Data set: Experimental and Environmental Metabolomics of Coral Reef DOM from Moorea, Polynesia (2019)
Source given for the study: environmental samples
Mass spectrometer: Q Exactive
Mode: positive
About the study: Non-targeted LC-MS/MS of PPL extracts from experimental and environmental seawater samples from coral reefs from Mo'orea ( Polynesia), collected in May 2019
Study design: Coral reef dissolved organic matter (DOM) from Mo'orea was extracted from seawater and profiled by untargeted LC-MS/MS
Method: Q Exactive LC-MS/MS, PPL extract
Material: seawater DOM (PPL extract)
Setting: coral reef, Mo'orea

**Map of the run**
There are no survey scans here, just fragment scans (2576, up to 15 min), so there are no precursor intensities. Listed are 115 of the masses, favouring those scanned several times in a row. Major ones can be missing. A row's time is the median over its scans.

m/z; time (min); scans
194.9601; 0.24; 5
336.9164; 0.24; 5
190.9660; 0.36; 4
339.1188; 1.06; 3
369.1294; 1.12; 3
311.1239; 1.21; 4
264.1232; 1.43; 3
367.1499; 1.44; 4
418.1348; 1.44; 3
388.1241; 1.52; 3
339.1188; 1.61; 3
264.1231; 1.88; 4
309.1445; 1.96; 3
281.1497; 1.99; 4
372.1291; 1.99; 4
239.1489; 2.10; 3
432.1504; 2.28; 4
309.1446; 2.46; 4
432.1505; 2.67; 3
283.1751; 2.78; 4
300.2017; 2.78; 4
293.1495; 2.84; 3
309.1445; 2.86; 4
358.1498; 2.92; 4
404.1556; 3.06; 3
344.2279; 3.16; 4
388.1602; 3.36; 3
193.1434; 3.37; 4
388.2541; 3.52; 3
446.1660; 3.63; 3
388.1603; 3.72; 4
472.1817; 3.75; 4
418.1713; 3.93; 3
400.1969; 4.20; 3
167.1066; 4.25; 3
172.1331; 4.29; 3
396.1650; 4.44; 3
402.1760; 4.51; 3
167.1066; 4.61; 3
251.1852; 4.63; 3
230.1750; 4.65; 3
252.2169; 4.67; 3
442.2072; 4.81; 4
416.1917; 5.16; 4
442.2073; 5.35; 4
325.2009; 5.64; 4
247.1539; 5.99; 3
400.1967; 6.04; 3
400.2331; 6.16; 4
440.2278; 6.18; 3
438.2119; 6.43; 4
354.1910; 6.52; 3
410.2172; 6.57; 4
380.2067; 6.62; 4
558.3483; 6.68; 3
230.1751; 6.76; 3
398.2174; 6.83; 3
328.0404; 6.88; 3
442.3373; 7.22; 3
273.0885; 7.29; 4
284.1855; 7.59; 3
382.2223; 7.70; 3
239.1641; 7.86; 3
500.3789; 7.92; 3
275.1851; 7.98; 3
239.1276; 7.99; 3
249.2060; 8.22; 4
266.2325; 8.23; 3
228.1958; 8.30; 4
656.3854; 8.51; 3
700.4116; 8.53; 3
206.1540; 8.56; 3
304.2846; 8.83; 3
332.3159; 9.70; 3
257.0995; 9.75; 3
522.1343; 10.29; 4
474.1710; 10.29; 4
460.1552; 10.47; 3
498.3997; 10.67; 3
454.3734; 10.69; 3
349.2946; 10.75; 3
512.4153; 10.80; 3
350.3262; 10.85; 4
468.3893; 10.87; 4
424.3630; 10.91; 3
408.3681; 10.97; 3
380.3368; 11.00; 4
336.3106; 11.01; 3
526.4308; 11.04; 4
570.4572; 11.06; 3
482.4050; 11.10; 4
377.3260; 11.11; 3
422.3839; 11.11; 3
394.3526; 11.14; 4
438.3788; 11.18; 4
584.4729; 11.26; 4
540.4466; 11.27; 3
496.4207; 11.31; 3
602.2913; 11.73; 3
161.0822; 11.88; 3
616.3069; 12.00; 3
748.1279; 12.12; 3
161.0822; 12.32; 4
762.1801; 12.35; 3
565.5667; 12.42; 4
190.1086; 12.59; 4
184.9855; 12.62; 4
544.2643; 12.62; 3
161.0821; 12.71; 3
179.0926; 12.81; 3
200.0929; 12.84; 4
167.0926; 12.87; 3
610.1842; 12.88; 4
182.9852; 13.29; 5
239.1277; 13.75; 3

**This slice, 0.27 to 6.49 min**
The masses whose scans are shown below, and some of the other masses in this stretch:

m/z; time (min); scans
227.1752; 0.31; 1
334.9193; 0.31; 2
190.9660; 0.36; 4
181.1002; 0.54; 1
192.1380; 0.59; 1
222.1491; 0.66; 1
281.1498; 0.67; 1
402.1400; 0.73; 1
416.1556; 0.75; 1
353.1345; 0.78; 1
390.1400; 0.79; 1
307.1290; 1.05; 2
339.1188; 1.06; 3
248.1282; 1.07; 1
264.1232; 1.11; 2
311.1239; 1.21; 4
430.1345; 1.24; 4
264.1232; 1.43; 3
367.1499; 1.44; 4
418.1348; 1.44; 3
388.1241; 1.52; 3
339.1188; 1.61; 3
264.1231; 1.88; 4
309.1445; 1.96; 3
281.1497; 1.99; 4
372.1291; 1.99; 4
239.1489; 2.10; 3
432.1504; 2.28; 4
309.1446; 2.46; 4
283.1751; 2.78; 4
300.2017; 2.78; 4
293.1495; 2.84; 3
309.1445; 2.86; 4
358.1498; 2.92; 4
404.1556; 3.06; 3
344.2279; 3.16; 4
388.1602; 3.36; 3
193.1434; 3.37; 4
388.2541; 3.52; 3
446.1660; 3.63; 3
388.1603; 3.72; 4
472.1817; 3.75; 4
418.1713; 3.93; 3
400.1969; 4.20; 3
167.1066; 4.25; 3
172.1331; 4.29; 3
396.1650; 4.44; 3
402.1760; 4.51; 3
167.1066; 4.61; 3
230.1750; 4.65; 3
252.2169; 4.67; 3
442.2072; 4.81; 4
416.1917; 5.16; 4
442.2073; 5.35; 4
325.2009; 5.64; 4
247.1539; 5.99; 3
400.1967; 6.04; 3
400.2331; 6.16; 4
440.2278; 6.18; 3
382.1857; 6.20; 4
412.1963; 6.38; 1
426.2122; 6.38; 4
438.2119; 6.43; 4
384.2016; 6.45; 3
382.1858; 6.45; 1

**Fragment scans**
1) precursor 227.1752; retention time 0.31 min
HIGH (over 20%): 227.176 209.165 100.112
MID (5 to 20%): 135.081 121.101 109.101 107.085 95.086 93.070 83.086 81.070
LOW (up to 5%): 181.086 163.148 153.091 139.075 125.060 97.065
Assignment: Tentative composition C12H23N2O2+. (p = 0.89)

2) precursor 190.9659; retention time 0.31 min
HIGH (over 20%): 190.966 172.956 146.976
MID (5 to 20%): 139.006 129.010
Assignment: Fragments: 172.956 C7H3Cl2O+, 146.976 C6H5Cl2+. Likely formula C7H4Cl2O2 ([M+H]+, ion C7H5Cl2O2+). (p = 0.99). Likely class: Benzene and substituted derivatives.
Possible structures for C7H4Cl2O2 [M+H]+ (probability):
- 2,4-Dichlorobenzoic acid, O=C(O)c1ccc(Cl)cc1Cl 30%
- 2,6-dichlorobenzoic acid, O=C(O)c1c(Cl)cccc1Cl 10%
- 2,5-dichlorobenzoic acid, O=C(O)c1cc(Cl)ccc1Cl 9%
- 3,4-dichlorobenzoic acid, O=C(O)c1ccc(Cl)c(Cl)c1 5%
- 2,3-dichlorobenzoic acid, O=C(O)c1cccc(Cl)c1Cl 5%
- none of these 41%

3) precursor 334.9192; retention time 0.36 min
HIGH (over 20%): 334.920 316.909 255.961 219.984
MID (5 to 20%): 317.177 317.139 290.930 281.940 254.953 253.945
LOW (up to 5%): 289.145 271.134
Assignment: Likely formula C13H6Cl4O2 ([M+H]+, ion C13H7Cl4O2+). (p = 0.96) Likely class: Benzene and substituted derivatives.

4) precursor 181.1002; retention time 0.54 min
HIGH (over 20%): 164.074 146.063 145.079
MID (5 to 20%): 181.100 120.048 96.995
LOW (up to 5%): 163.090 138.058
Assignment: Fragments: 164.074 C6H14NO2S+, 146.063 C6H12NOS+. Likely formula C6H16N2O2S ([M+H]+, ion C6H17N2O2S+). (p = 0.77)

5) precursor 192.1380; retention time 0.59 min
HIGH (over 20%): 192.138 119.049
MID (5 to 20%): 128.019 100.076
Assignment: The ion is C12H18NO+. (p = 1.00) Likely class: Benzene and substituted derivatives.

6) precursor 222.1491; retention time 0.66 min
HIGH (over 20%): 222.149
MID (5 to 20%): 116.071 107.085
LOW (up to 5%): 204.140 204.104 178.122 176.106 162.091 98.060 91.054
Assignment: The ion is C13H20NO2+. (p = 0.99)

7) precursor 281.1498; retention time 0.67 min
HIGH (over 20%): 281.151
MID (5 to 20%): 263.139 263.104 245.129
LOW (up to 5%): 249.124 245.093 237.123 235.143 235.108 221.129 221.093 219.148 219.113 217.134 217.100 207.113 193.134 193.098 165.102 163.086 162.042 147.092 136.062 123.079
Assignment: Peaks explained: 263.139 C14H19N2O3+, 245.129 C14H17N2O2+, 165.102 C9H13N2O+, 147.092 C9H11N2+. The ion is C14H21N2O4+. (p = 0.99)

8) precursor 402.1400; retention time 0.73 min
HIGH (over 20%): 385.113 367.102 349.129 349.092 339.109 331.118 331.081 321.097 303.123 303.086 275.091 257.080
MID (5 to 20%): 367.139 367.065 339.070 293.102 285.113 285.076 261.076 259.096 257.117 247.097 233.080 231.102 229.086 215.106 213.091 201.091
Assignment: Likely formula C17H20O10 ([M+NH4]+, ion C17H24NO10+). (p = 0.94)

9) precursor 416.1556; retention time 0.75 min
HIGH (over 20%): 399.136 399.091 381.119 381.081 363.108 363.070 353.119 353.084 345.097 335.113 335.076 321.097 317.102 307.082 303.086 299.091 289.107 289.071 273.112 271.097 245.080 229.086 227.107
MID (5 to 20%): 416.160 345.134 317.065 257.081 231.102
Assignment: Likely formula C18H22O10 ([M+NH4]+, ion C18H26NO10+). (p = 0.98)

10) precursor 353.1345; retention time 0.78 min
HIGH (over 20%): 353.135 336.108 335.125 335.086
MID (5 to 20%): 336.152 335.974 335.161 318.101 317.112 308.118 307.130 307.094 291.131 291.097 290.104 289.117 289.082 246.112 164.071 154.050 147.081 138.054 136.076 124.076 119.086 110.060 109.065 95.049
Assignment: The ion is C16H21N2O7+. (p = 0.96)

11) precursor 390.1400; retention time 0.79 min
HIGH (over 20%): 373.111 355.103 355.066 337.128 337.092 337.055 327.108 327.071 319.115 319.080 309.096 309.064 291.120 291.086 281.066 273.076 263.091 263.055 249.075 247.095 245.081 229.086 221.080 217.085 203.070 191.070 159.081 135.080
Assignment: Likely formula C16H20O10 ([M+NH4]+, ion C16H24NO10+). (p = 0.94)

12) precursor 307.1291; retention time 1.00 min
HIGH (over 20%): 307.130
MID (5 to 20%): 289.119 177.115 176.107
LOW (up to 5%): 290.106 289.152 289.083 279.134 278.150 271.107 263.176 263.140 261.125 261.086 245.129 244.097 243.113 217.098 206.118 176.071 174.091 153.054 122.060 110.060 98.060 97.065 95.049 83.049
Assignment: Assigned product ions: 289.119 C15H17N2O4+, 176.107 C11H14NO+. Tentative composition C15H19N2O5+. (p = 0.89)

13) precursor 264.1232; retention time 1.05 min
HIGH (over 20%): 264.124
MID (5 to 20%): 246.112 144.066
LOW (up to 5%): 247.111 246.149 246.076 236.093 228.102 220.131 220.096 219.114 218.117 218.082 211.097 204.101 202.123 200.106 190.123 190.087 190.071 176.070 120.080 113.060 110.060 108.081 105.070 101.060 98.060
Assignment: The ion is C14H18NO4+. (p = 1.00)

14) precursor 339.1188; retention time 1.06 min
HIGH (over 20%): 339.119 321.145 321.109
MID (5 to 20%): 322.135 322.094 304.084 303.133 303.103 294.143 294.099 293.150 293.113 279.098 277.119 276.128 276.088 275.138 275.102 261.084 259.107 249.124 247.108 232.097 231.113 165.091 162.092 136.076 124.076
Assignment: The ion is C15H19N2O7+. (p = 0.97)

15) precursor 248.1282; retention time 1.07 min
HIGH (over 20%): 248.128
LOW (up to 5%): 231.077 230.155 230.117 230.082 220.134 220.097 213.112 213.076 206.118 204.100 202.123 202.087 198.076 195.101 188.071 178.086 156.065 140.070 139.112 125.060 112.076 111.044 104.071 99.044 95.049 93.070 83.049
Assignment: The ion is C14H18NO3+. (p = 0.99).
Possible structures (probability):
- O=C1CC2CCCCC23c2cc(O)oc2CCN13 as [M+H]+ 14%
- CCC1C2C(=O)NCCCC2OC12C=C(C)C(=O)O2 as [M+H-H2O]+ 4%
- none of these 82%

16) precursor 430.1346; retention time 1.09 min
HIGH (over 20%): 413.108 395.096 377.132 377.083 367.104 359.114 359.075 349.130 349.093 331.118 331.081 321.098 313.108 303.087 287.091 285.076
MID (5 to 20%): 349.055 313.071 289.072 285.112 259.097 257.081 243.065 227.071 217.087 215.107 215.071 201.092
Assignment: The ion is C18H24NO11+. (p = 0.98)

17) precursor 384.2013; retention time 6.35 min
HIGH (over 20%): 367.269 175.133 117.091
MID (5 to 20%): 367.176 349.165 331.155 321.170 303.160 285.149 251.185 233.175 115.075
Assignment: Assigned product ions: 175.133 C9H19O3+, 117.091 C6H13O2+. Likely formula C19H26O7 ([M+NH4]+, ion C19H30NO7+). (p = 0.90)

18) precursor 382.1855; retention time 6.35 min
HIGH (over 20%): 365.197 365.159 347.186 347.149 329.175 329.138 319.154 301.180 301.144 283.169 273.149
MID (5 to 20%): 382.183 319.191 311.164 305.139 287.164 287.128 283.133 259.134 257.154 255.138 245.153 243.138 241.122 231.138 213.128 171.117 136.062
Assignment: Likely formula C19H24O7 ([M+NH4]+, ion C19H28NO7+). (p = 0.98)

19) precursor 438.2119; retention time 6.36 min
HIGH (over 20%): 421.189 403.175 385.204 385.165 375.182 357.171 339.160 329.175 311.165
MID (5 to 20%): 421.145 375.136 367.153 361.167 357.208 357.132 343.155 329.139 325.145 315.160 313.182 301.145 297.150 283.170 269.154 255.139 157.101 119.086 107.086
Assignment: Peaks explained: 403.175 C22H27O7+, 385.165 C22H25O6+, 357.171 C21H25O5+, 339.160 C21H23O4+, 329.175 C20H25O4+, 311.165 C20H23O3+. Likely formula C22H28O8 ([M+NH4]+, ion C22H32NO8+). (p = 0.96)

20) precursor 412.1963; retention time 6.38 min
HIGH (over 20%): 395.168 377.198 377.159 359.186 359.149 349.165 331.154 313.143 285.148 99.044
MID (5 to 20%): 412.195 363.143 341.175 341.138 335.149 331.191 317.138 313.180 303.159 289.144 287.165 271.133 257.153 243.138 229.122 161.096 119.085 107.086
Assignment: Peaks explained: 377.159 C20H25O7+, 359.149 C20H23O6+, 349.165 C19H25O6+, 331.154 C19H23O5+, 313.143 C19H21O4+, 99.044 C5H7O2+. Likely formula C20H26O8 ([M+NH4]+, ion C20H30NO8+). (p = 0.96)

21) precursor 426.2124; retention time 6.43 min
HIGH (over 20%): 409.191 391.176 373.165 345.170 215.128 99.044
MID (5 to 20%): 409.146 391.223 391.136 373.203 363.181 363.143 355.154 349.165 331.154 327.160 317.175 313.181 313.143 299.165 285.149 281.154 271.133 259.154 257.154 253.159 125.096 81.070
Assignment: Peaks explained: 391.176 C21H27O7+, 345.170 C20H25O5+, 215.128 C11H19O4+, 99.044 C5H7O2+. Likely formula C21H28O8 ([M+NH4]+, ion C21H32NO8+). (p = 0.98)

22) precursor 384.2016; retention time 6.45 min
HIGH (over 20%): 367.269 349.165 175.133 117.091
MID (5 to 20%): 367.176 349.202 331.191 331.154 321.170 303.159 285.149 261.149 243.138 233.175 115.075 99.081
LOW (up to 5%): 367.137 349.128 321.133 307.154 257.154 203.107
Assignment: Likely formula C19H26O7 ([M+NH4]+, ion C19H30NO7+). (p = 0.97)

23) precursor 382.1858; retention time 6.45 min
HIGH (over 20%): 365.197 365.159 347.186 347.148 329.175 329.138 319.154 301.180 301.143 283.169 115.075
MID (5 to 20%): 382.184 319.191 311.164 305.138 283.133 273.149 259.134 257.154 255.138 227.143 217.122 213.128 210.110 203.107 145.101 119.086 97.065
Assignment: Fragment formulas: 365.159 C19H25O7+, 347.148 C19H23O6+, 329.138 C19H21O5+, 319.154 C18H23O5+, 301.143 C18H21O4+, 115.075 C6H11O2+. Likely formula C19H24O7 ([M+NH4]+, ion C19H28NO7+). (p = 0.93)

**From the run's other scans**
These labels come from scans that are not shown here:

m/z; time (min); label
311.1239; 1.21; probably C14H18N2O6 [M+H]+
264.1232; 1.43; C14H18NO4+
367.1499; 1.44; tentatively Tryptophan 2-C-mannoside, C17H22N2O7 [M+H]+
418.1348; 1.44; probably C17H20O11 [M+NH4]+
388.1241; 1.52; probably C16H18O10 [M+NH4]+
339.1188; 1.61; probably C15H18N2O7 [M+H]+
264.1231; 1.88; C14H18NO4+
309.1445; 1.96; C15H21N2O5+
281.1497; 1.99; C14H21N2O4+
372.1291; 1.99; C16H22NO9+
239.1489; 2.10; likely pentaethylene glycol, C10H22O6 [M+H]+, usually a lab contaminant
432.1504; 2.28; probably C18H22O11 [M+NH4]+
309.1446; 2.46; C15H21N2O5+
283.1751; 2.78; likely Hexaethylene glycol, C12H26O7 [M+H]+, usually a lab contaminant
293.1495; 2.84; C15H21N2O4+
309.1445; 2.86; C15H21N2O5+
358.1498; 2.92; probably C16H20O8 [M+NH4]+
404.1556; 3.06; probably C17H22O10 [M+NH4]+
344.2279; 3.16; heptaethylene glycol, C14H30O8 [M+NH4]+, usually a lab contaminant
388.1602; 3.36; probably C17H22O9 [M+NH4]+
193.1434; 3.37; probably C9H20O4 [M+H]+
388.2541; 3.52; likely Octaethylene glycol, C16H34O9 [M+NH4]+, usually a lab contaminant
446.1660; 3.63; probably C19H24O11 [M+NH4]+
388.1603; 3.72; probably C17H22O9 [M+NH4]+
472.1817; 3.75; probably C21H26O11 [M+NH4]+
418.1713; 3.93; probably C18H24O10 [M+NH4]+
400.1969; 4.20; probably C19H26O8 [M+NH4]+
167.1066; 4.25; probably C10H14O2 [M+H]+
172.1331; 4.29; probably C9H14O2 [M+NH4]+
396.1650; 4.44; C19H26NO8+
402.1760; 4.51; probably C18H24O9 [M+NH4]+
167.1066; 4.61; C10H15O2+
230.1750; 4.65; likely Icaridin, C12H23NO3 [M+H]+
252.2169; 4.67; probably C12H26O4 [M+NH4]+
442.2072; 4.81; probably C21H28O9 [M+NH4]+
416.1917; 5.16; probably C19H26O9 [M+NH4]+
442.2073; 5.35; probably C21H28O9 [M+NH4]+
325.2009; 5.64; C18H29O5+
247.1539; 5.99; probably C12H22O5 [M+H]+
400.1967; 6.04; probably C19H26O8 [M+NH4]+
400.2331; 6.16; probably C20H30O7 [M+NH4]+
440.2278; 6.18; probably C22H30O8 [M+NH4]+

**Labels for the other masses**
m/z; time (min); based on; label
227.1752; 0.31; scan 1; tentatively C12H23N2O2+
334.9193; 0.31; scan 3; probably C13H6Cl4O2 [M+H]+
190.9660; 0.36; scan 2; probably C7H4Cl2O2 [M+H]+
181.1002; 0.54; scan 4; probably C6H16N2O2S [M+H]+
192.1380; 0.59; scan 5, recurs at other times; C12H18NO+ (perhaps background, or a peak's tail)
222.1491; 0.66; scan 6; C13H20NO2+
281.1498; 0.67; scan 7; C14H21N2O4+
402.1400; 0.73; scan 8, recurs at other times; probably C17H20O10 [M+NH4]+ (perhaps background, or a peak's tail)
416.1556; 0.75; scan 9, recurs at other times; probably C18H22O10 [M+NH4]+ (perhaps background, or a peak's tail)
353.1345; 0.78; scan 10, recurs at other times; C16H21N2O7+ (perhaps background, or a peak's tail)
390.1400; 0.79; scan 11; probably C16H20O10 [M+NH4]+
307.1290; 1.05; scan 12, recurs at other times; tentatively C15H19N2O5+ (perhaps background, or a peak's tail)
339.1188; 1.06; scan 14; C15H19N2O7+
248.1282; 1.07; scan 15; C14H18NO3+
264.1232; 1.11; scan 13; C14H18NO4+
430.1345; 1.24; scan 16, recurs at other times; C18H24NO11+ (perhaps background, or a peak's tail)
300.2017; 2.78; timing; probably [M+NH4]+ of the molecule that gives 283.1751 (likely Hexaethylene glycol), usually a lab contaminant
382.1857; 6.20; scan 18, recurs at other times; probably C19H24O7 [M+NH4]+ (perhaps background, or a peak's tail)
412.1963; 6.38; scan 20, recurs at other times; probably C20H26O8 [M+NH4]+ (perhaps background, or a peak's tail)
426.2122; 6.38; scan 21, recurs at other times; probably C21H28O8 [M+NH4]+ (perhaps background, or a peak's tail)
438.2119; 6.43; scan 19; probably C22H28O8 [M+NH4]+
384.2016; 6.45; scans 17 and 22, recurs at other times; probably C19H26O7 [M+NH4]+ (perhaps background, or a peak's tail)
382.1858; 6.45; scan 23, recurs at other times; probably C19H24O7 [M+NH4]+ (perhaps background, or a peak's tail)

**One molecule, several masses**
- At 2.78 min, 2 masses probably come from one molecule, likely Hexaethylene glycol (C12H26O7), usually a lab contaminant: 283.1751 [M+H]+ and 300.2017 [M+NH4]+.